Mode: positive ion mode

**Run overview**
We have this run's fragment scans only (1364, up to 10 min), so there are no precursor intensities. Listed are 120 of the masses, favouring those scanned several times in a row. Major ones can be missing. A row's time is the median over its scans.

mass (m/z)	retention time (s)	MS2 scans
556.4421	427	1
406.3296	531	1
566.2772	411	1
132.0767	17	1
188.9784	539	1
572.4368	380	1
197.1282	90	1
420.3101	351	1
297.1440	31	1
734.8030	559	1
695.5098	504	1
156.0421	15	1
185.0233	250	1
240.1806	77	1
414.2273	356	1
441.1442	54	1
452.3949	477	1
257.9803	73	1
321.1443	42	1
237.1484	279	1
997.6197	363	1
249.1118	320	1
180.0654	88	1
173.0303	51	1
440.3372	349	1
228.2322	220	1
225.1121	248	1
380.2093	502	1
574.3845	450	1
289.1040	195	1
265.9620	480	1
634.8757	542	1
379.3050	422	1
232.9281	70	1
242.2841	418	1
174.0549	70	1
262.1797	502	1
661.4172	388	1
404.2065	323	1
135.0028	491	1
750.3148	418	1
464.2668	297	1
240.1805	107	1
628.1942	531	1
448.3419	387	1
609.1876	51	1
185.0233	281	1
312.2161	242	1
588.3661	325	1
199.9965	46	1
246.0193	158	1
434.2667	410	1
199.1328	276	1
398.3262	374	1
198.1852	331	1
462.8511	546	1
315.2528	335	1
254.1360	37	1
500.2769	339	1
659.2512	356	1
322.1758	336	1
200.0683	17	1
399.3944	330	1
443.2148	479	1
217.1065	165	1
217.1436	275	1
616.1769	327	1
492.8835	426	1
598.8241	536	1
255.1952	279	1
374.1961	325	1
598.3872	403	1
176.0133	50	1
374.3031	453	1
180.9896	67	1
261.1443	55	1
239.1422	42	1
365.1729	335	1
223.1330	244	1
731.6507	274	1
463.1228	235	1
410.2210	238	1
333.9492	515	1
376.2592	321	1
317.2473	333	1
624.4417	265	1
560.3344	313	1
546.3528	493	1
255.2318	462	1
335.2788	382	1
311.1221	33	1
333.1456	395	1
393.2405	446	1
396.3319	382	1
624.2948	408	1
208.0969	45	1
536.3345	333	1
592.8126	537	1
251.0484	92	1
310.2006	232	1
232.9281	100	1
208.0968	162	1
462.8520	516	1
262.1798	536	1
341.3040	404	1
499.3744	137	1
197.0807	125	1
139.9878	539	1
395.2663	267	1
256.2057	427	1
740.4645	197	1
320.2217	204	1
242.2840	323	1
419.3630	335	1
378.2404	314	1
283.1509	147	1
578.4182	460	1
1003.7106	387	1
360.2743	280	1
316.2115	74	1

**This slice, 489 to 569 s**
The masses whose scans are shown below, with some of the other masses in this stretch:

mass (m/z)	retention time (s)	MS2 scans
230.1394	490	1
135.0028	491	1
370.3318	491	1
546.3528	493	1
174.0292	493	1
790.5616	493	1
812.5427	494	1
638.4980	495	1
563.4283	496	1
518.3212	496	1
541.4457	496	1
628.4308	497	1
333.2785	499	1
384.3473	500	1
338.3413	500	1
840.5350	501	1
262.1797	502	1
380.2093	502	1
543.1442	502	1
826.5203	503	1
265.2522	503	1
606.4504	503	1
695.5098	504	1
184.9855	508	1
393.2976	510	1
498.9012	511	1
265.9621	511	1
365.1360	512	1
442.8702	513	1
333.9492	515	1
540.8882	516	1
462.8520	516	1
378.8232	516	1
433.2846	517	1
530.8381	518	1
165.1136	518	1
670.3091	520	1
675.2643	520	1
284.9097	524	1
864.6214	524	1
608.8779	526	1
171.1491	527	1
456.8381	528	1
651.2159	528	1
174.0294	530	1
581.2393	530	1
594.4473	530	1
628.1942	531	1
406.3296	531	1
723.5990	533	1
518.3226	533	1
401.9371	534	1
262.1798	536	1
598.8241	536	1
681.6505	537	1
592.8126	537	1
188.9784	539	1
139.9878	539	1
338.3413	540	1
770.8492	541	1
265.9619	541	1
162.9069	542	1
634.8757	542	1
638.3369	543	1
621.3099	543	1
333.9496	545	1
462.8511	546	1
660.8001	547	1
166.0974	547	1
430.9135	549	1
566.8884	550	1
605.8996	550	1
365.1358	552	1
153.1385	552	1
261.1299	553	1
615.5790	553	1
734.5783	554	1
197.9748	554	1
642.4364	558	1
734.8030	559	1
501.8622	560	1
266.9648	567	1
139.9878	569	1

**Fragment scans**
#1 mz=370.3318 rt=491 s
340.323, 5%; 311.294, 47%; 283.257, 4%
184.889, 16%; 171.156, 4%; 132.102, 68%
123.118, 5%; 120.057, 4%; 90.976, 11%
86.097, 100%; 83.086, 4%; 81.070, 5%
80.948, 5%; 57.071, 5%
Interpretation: Tentatively Leu-C16:0, CCCCCCCCCCCCCCCC(=O)NC(CC(C)C)C(=O)O or a related isomer (C22H43NO3, [M+H]+). (p = 0.60).
Assigned peaks: m/z 57.071 C4H9+; m/z 81.070 C6H9+; m/z 83.086 C6H11+; m/z 86.097 C5H12N+; m/z 123.118 C9H15+; m/z 132.102 C6H14NO2+; m/z 311.294 C20H39O2+; m/z 340.323 C21H42NO2+

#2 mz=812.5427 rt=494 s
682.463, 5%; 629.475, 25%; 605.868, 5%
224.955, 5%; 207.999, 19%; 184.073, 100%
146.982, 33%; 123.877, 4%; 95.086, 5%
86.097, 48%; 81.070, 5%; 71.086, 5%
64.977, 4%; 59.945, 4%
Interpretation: Best ion formula, uncertain: C42H80NNaO10P+. (p = 0.57).
Assigned peaks: m/z 71.086 C5H11+; m/z 81.070 C6H9+; m/z 86.097 C5H12N+; m/z 95.086 C7H11+; m/z 146.982 C2H5NaO4P+; m/z 207.999 C3H8NNaO6P+

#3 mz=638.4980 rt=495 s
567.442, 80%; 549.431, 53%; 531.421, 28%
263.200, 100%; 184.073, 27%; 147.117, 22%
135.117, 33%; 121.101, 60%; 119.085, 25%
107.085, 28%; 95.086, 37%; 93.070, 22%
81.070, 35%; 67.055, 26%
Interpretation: Ranked ion formulas (unconfirmed): C37H68NO7+, score 0.86. Assuming C37H68NO7+: fragment formulas: 567.442 C37H59O4+, 549.431 C37H57O3+, 263.200 C17H27O2+, 147.117 C11H15+, 135.117 C10H15+, 121.101 C9H13+, 119.085 C9H11+, 107.085 C8H11+, 95.086 C7H11+, 93.070 C7H9+, 81.070 C6H9+, 67.055 C5H7+.

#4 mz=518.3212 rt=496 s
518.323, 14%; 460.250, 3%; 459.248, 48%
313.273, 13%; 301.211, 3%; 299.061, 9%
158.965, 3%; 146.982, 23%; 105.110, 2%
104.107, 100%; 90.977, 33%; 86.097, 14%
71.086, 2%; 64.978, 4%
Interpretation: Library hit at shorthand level: LPC 16:0 | C24H50NO7P | [M+Na]+. Branching and the place of the chain on the backbone are not determined.
Assigned peaks: m/z 71.086 C5H11+; m/z 86.097 C5H12N+; m/z 104.107 C5H14NO+; m/z 146.982 C2H5NaO4P+; m/z 313.273 C19H37O3+; m/z 459.248 C21H41NaO7P+; m/z 518.323 C24H50NNaO7P+ precursor

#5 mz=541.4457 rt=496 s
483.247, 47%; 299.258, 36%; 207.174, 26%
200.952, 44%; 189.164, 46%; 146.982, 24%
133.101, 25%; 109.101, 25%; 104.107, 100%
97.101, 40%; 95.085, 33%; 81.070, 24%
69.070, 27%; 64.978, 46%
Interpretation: Low-mass fragments fit 133.101 C10H13+, 109.101 C8H13+, 104.107 C5H14NO+, 97.101 C7H13+, 95.085 C7H11+, 81.070 C6H9+, 69.070 C5H9+.

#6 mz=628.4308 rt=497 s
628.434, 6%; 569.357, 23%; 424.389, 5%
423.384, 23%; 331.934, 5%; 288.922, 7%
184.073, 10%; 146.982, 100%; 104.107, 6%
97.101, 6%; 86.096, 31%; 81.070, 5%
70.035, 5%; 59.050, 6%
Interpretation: Likely formula C32H64NO7P ([M+Na]+, ion C32H64NNaO7P+). (p = 0.91).
Assigned peaks: m/z 59.050 C3H7O+; m/z 81.070 C6H9+; m/z 86.096 C5H12N+; m/z 97.101 C7H13+; m/z 104.107 C5H14NO+; m/z 146.982 C2H5NaO4P+; m/z 423.384 C27H51O3+; m/z 569.357 C29H55NaO7P+; m/z 628.434 C32H64NNaO7P+ precursor

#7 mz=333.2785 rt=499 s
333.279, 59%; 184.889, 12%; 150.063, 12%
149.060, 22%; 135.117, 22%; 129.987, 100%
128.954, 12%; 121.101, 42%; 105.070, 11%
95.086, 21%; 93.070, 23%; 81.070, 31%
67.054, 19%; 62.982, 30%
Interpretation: The ion is C22H37O2+. (p = 0.92).
Assigned peaks: m/z 67.054 C5H7+; m/z 81.070 C6H9+; m/z 93.070 C7H9+; m/z 95.086 C7H11+; m/z 105.070 C8H9+; m/z 121.101 C9H13+; m/z 135.117 C10H15+; m/z 149.060 C9H9O2+; m/z 333.279 C22H37O2+ precursor

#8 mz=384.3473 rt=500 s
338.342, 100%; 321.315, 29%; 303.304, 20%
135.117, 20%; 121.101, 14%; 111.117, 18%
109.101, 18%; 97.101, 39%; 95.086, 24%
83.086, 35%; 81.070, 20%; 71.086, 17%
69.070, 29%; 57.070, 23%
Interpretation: Likely formula C23H45NO3 ([M+H]+, ion C23H46NO3+). (p = 0.98).
Assigned peaks: m/z 57.070 C4H9+; m/z 69.070 C5H9+; m/z 71.086 C5H11+; m/z 81.070 C6H9+; m/z 83.086 C6H11+; m/z 95.086 C7H11+; m/z 97.101 C7H13+; m/z 109.101 C8H13+; m/z 111.117 C8H15+; m/z 121.101 C9H13+; m/z 135.117 C10H15+; m/z 303.304 C22H39+; m/z 321.315 C22H41O+; m/z 338.342 C22H44NO+

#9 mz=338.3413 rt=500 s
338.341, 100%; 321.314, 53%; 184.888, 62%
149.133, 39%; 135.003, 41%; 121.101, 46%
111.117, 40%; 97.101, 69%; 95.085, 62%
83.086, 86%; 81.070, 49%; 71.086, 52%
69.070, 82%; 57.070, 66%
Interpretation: [M+H]+ of FA 22:1 amide, C22H43NO; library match, given at the level the spectrum supports.
Assigned peaks: m/z 57.070 C4H9+; m/z 69.070 C5H9+; m/z 71.086 C5H11+; m/z 81.070 C6H9+; m/z 83.086 C6H11+; m/z 95.085 C7H11+; m/z 97.101 C7H13+; m/z 111.117 C8H15+; m/z 121.101 C9H13+; m/z 149.133 C11H17+; m/z 321.314 C22H41O+; m/z 338.341 C22H44NO+ precursor

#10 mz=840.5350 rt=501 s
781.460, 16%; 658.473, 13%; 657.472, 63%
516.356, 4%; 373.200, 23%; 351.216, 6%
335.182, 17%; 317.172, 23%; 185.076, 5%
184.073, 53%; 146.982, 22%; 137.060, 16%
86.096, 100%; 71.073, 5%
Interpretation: Best ion formula, uncertain: C43H80NNaO11P+. (p = 0.52).
Assigned peaks: m/z 86.096 C5H12N+; m/z 137.060 C8H9O2+; m/z 146.982 C2H5NaO4P+; m/z 335.182 C17H28NaO5+; m/z 351.216 C20H31O5+; m/z 781.460 C40H71NaO11P+

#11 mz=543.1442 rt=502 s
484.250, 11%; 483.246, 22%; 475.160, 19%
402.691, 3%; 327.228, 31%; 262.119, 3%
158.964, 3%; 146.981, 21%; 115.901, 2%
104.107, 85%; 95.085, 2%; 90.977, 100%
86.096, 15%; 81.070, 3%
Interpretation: Low-mass fragments fit 104.107 C5H14NO+, 86.096 C5H12N+.

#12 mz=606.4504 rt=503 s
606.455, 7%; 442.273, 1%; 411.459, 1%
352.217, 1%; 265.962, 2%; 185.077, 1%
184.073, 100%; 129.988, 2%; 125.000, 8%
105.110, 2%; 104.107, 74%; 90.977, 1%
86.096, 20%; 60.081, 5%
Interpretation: [M+H]+ of LPC 24:1, C32H64NO7P (rule-based lipid annotation). Double-bond position and branching are not determined.
Assigned peaks: m/z 60.081 C3H10N+; m/z 86.096 C5H12N+; m/z 104.107 C5H14NO+; m/z 125.000 C2H6O4P+; m/z 184.073 C5H15NO4P+; m/z 606.455 C32H65NO7P+ precursor

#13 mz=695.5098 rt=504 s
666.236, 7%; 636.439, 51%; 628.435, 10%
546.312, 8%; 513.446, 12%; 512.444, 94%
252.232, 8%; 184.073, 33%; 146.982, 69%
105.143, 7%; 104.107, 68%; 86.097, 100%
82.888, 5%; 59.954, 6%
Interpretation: Likely formula C37H73N2O6P ([M+Na]+, ion C37H73N2NaO6P+). (p = 0.94).
Assigned peaks: m/z 86.097 C5H12N+; m/z 104.107 C5H14NO+; m/z 146.982 C2H5NaO4P+; m/z 252.232 C16H30NO+; m/z 512.444 C32H59NNaO2+; m/z 636.439 C34H64NNaO6P+

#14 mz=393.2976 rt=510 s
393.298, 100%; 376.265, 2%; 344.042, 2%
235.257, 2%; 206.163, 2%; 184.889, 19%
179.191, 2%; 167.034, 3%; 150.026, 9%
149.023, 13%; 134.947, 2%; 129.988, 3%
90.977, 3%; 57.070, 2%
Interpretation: Low-mass fragments fit 57.070 C4H9+.

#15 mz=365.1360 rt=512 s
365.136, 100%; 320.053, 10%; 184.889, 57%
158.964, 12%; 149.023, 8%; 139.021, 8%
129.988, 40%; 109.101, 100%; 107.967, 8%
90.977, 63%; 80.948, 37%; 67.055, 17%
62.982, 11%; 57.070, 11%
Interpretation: Low-mass fragments fit 109.101 C8H13+, 67.055 C5H7+, 57.070 C4H9+.

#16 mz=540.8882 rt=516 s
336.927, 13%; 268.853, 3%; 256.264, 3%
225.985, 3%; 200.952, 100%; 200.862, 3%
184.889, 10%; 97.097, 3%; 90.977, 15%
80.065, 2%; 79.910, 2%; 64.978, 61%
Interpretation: Likely inorganic or metal-containing ion. (p = 0.80)

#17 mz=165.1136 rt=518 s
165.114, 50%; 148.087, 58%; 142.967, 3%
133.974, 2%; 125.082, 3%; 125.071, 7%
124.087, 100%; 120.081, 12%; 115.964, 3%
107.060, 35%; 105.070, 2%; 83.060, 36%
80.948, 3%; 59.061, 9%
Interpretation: The ion is C8H13N4+. (p = 1.00).
Assigned peaks: m/z 59.061 C2H7N2+; m/z 83.060 C4H7N2+; m/z 107.060 C6H7N2+; m/z 124.087 C6H10N3+; m/z 148.087 C8H10N3+; m/z 165.114 C8H13N4+ precursor

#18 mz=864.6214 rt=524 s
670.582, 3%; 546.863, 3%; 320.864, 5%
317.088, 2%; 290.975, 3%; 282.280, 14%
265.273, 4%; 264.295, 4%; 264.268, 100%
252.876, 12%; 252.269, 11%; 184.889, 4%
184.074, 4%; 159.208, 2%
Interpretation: [M+H]+ of SHexCer 40:1;O2, C46H89NO11S. (p = 0.96).
Assigned peaks: m/z 252.269 C17H34N+; m/z 264.268 C18H34N+; m/z 282.280 C18H36NO+

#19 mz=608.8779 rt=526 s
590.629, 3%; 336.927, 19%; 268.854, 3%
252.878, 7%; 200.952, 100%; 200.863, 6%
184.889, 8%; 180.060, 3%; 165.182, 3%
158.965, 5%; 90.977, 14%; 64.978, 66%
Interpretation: Likely inorganic or metal-containing ion. (p = 0.80)

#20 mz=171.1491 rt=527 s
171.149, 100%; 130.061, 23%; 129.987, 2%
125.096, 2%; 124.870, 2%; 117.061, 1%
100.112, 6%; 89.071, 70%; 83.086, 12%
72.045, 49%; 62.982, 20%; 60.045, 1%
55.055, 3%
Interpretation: Likely formula C9H18N2O ([M+H]+, ion C9H19N2O+). (p = 0.94).
Assigned peaks: m/z 55.055 C4H7+; m/z 72.045 C3H6NO+; m/z 83.086 C6H11+; m/z 89.071 C3H9N2O+; m/z 100.112 C6H14N+; m/z 171.149 C9H19N2O+ precursor

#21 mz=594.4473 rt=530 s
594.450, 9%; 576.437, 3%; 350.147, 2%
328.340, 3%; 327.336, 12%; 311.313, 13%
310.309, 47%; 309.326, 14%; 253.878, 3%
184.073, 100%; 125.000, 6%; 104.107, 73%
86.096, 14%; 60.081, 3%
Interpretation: Level 3: LPC 23:0 | C31H64NO7P | [M+H]+.
Assigned peaks: m/z 86.096 C5H12N+; m/z 104.107 C5H14NO+; m/z 125.000 C2H6O4P+; m/z 184.073 C5H15NO4P+; m/z 594.450 C31H65NO7P+ precursor

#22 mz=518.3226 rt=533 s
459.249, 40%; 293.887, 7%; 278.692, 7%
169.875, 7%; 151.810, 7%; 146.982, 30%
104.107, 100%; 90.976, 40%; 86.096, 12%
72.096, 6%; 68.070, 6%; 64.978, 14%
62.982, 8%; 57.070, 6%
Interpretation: Losses from the precursor: C3H9N to 459.249. Low-mass fragments fit 104.107 C5H14NO+, 86.096 C5H12N+, 57.070 C4H9+.

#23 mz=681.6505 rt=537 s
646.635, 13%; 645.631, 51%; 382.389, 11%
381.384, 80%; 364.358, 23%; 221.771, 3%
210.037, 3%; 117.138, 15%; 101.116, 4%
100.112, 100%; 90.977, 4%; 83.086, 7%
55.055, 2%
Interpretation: Likely formula C42H84N2O4 ([M+H]+, ion C42H85N2O4+). (p = 0.98). Class: Fatty Acyls.
Ranked candidates for C42H84N2O4 [M+H]+: CCCCCCC(O)CCCCCCCCCCC(=O)NCCCCCCNC(=O)CCCCCCCCCCC(O)CCCCCC (51%); something else (49%)
Assigned peaks: m/z 83.086 C6H11+; m/z 100.112 C6H14N+; m/z 117.138 C6H17N2+; m/z 364.358 C24H46NO+; m/z 381.384 C24H49N2O+; m/z 645.631 C42H81N2O2+

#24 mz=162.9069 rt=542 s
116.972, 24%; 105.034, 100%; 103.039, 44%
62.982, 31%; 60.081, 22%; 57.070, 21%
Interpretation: Unassigned.

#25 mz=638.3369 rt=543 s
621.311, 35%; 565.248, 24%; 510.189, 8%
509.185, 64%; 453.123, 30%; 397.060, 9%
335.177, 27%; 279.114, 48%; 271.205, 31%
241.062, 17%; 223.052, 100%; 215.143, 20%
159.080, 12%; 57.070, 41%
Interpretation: Tentatively CC(C)(C)c1ccc(OP2OCC3(CO2)COP(=O)(Oc2ccc(C(C)(C)C)cc2C(C)(C)C)OC3)c(C(C)(C)C)c1 (C33H50O7P2, [M+NH4]+). (p = 0.55).
Ranked candidates for C33H50O7P2 [M+NH4]+: CC(C)(C)c1ccc(OP2OCC3(CO2)COP(=O)(Oc2ccc(C(C)(C)C)cc2C(C)(C)C)OC3)c(C(C)(C)C)c1 (55%); something else (45%)
Assigned peaks: m/z 57.070 C4H9+; m/z 159.080 C11H11O+; m/z 215.143 C15H19O+; m/z 223.052 C11H12O3P+; m/z 241.062 C11H14O4P+; m/z 271.205 C19H27O+; m/z 279.114 C15H20O3P+; m/z 335.177 C19H28O3P+; m/z 397.060 C17H19O7P2+; m/z 453.123 C21H27O7P2+; m/z 509.185 C25H35O7P2+; m/z 565.248 C29H43O7P2+; m/z 621.311 C33H51O7P2+

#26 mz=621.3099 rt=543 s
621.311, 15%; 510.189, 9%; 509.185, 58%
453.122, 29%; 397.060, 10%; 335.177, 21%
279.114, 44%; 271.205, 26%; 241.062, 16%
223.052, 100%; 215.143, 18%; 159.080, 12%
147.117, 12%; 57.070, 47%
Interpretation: Appears at about the same time as scan 25, and the two masses fit one molecule, C33H50O7P2, as [M+NH4]+ there and [M+H]+ here. The ion is then C33H51O7P2+.
Assigned peaks: m/z 57.070 C4H9+; m/z 147.117 C11H15+; m/z 159.080 C11H11O+; m/z 215.143 C15H19O+; m/z 223.052 C11H12O3P+; m/z 241.062 C11H14O4P+; m/z 271.205 C19H27O+; m/z 279.114 C15H20O3P+; m/z 335.177 C19H28O3P+; m/z 453.122 C21H27O7P2+; m/z 509.185 C25H35O7P2+; m/z 621.311 C33H51O7P2+ precursor

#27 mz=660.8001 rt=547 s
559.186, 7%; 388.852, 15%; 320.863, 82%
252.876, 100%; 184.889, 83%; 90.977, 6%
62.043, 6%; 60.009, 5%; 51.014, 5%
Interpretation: Likely inorganic or metal-containing ion. (p = 0.80)

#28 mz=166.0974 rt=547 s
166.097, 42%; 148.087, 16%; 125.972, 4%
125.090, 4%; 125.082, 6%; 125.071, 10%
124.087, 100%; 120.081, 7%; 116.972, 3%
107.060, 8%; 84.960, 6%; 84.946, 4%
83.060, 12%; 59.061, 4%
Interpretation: The ion is C8H12N3O+. (p = 0.99).
Assigned peaks: m/z 59.061 C2H7N2+; m/z 83.060 C4H7N2+; m/z 107.060 C6H7N2+; m/z 124.087 C6H10N3+; m/z 125.071 C6H9N2O+; m/z 148.087 C8H10N3+; m/z 166.097 C8H12N3O+ precursor

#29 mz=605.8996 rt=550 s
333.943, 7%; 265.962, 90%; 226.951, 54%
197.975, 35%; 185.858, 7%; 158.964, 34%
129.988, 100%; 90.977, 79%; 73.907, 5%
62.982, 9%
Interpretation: Likely inorganic or metal-containing ion. (p = 0.80)

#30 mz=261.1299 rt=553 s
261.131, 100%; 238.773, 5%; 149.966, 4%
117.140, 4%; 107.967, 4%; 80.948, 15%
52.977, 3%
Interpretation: Best ion formula, uncertain: C10H22NaO6+. Another ion of the same compound would help confirm this.

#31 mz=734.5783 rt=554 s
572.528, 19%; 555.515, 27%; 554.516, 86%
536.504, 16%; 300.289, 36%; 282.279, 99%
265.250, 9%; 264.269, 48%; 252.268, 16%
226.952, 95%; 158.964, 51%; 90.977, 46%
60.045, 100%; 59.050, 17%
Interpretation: Likely formula C40H79NO10 ([M+H]+, ion C40H80NO10+). (p = 0.97).
Assigned peaks: m/z 59.050 C3H7O+; m/z 60.045 C2H6NO+; m/z 252.268 C17H34N+; m/z 264.269 C18H34N+; m/z 282.279 C18H36NO+; m/z 300.289 C18H38NO2+; m/z 536.504 C34H66NO3+; m/z 554.516 C34H68NO4+; m/z 555.515 C38H67O2+

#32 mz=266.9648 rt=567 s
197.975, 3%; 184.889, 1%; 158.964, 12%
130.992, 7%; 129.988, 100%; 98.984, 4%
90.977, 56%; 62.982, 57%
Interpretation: Likely inorganic or metal-containing ion. (p = 0.80)

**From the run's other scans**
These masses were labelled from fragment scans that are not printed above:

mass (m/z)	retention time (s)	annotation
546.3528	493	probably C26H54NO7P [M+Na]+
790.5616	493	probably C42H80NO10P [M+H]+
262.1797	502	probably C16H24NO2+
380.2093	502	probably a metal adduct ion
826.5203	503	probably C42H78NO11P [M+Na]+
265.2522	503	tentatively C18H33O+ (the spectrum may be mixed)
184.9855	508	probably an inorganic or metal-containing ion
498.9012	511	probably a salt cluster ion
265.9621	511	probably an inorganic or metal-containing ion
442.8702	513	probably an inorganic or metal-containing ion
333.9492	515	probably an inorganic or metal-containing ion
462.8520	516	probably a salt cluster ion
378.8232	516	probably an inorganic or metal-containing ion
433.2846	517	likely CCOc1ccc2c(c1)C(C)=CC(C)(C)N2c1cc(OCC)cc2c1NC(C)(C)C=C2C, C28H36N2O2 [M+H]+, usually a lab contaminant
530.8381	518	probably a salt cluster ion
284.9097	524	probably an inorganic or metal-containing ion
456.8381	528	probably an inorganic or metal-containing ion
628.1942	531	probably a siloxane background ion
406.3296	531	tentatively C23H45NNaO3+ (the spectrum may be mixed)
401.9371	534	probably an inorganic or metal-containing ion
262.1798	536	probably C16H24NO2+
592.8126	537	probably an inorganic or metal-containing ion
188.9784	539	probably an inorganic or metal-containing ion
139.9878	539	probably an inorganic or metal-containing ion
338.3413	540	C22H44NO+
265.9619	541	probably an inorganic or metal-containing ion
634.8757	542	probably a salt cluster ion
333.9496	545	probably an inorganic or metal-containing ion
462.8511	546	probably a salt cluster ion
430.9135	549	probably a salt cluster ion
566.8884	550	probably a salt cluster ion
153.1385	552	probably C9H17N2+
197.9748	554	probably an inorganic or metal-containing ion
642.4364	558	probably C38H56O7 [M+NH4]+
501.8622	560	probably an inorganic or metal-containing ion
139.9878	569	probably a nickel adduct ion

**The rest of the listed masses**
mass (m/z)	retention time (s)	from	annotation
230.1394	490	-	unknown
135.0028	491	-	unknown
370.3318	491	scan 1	tentatively Leu-C16:0 or an isomer, C22H43NO3 [M+H]+
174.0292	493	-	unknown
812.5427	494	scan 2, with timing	probably [M+Na]+ of the molecule that gives 790.5616 (C42H80NO10P)
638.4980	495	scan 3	unknown
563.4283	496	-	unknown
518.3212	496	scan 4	putatively LPC 16:0, C24H50NO7P [M+Na]+
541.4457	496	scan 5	unknown
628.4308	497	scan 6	probably C32H64NO7P [M+Na]+
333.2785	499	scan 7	C22H37O2+
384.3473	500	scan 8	probably C23H45NO3 [M+H]+
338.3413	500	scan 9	putatively FA 22:1 amide, C22H43NO [M+H]+, usually a lab contaminant
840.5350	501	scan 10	tentatively C43H80NNaO11P+
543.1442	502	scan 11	unknown
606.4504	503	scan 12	LPC 24:1, C32H64NO7P [M+H]+
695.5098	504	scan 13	probably C37H73N2O6P [M+Na]+
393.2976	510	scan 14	unknown
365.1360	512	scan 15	unknown
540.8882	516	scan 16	probably an inorganic or metal-containing ion
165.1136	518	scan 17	C8H13N4+
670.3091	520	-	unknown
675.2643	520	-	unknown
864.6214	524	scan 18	SHexCer 40:1;O2, C46H89NO11S [M+H]+
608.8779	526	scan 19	probably an inorganic or metal-containing ion
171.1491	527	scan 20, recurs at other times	probably C9H18N2O [M+H]+ (perhaps background, or a peak's tail)
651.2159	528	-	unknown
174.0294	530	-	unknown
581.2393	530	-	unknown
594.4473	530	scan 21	LPC 23:0, C31H64NO7P [M+H]+
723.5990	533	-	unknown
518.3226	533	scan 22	unknown
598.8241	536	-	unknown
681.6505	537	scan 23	probably C42H84N2O4 [M+H]+
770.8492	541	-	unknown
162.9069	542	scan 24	unknown
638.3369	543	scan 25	tentatively CC(C)(C)c1ccc(OP2OCC3(CO2)COP(=O)(Oc2ccc(C(C)(C)C)cc2C(C)(C)C)OC3)c(C(C)(C)C)c1, C33H50O7P2 [M+NH4]+, usually a lab contaminant
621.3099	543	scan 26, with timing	probably [M+H]+ of the molecule that gives 638.3369 (C33H50O7P2), usually a lab contaminant
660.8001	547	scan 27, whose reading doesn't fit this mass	unknown
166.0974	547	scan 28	C8H12N3O+
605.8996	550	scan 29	probably an inorganic or metal-containing ion
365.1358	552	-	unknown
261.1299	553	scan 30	tentatively C10H22NaO6+
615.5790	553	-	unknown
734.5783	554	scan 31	probably C40H79NO10 [M+H]+
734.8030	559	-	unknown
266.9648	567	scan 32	probably an inorganic or metal-containing ion

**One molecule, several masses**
- At 493 s, 2 masses probably come from one molecule, C42H80NO10P: 790.5616 [M+H]+ and 812.5427 [M+Na]+.
- At 543 s, 2 masses probably come from one molecule, tentatively CC(C)(C)c1ccc(OP2OCC3(CO2)COP(=O)(Oc2ccc(C(C)(C)C)cc2C(C)(C)C)OC3)c(C(C)(C)C)c1 (C33H50O7P2), usually a lab contaminant: 638.3369 [M+NH4]+ and 621.3099 [M+H]+.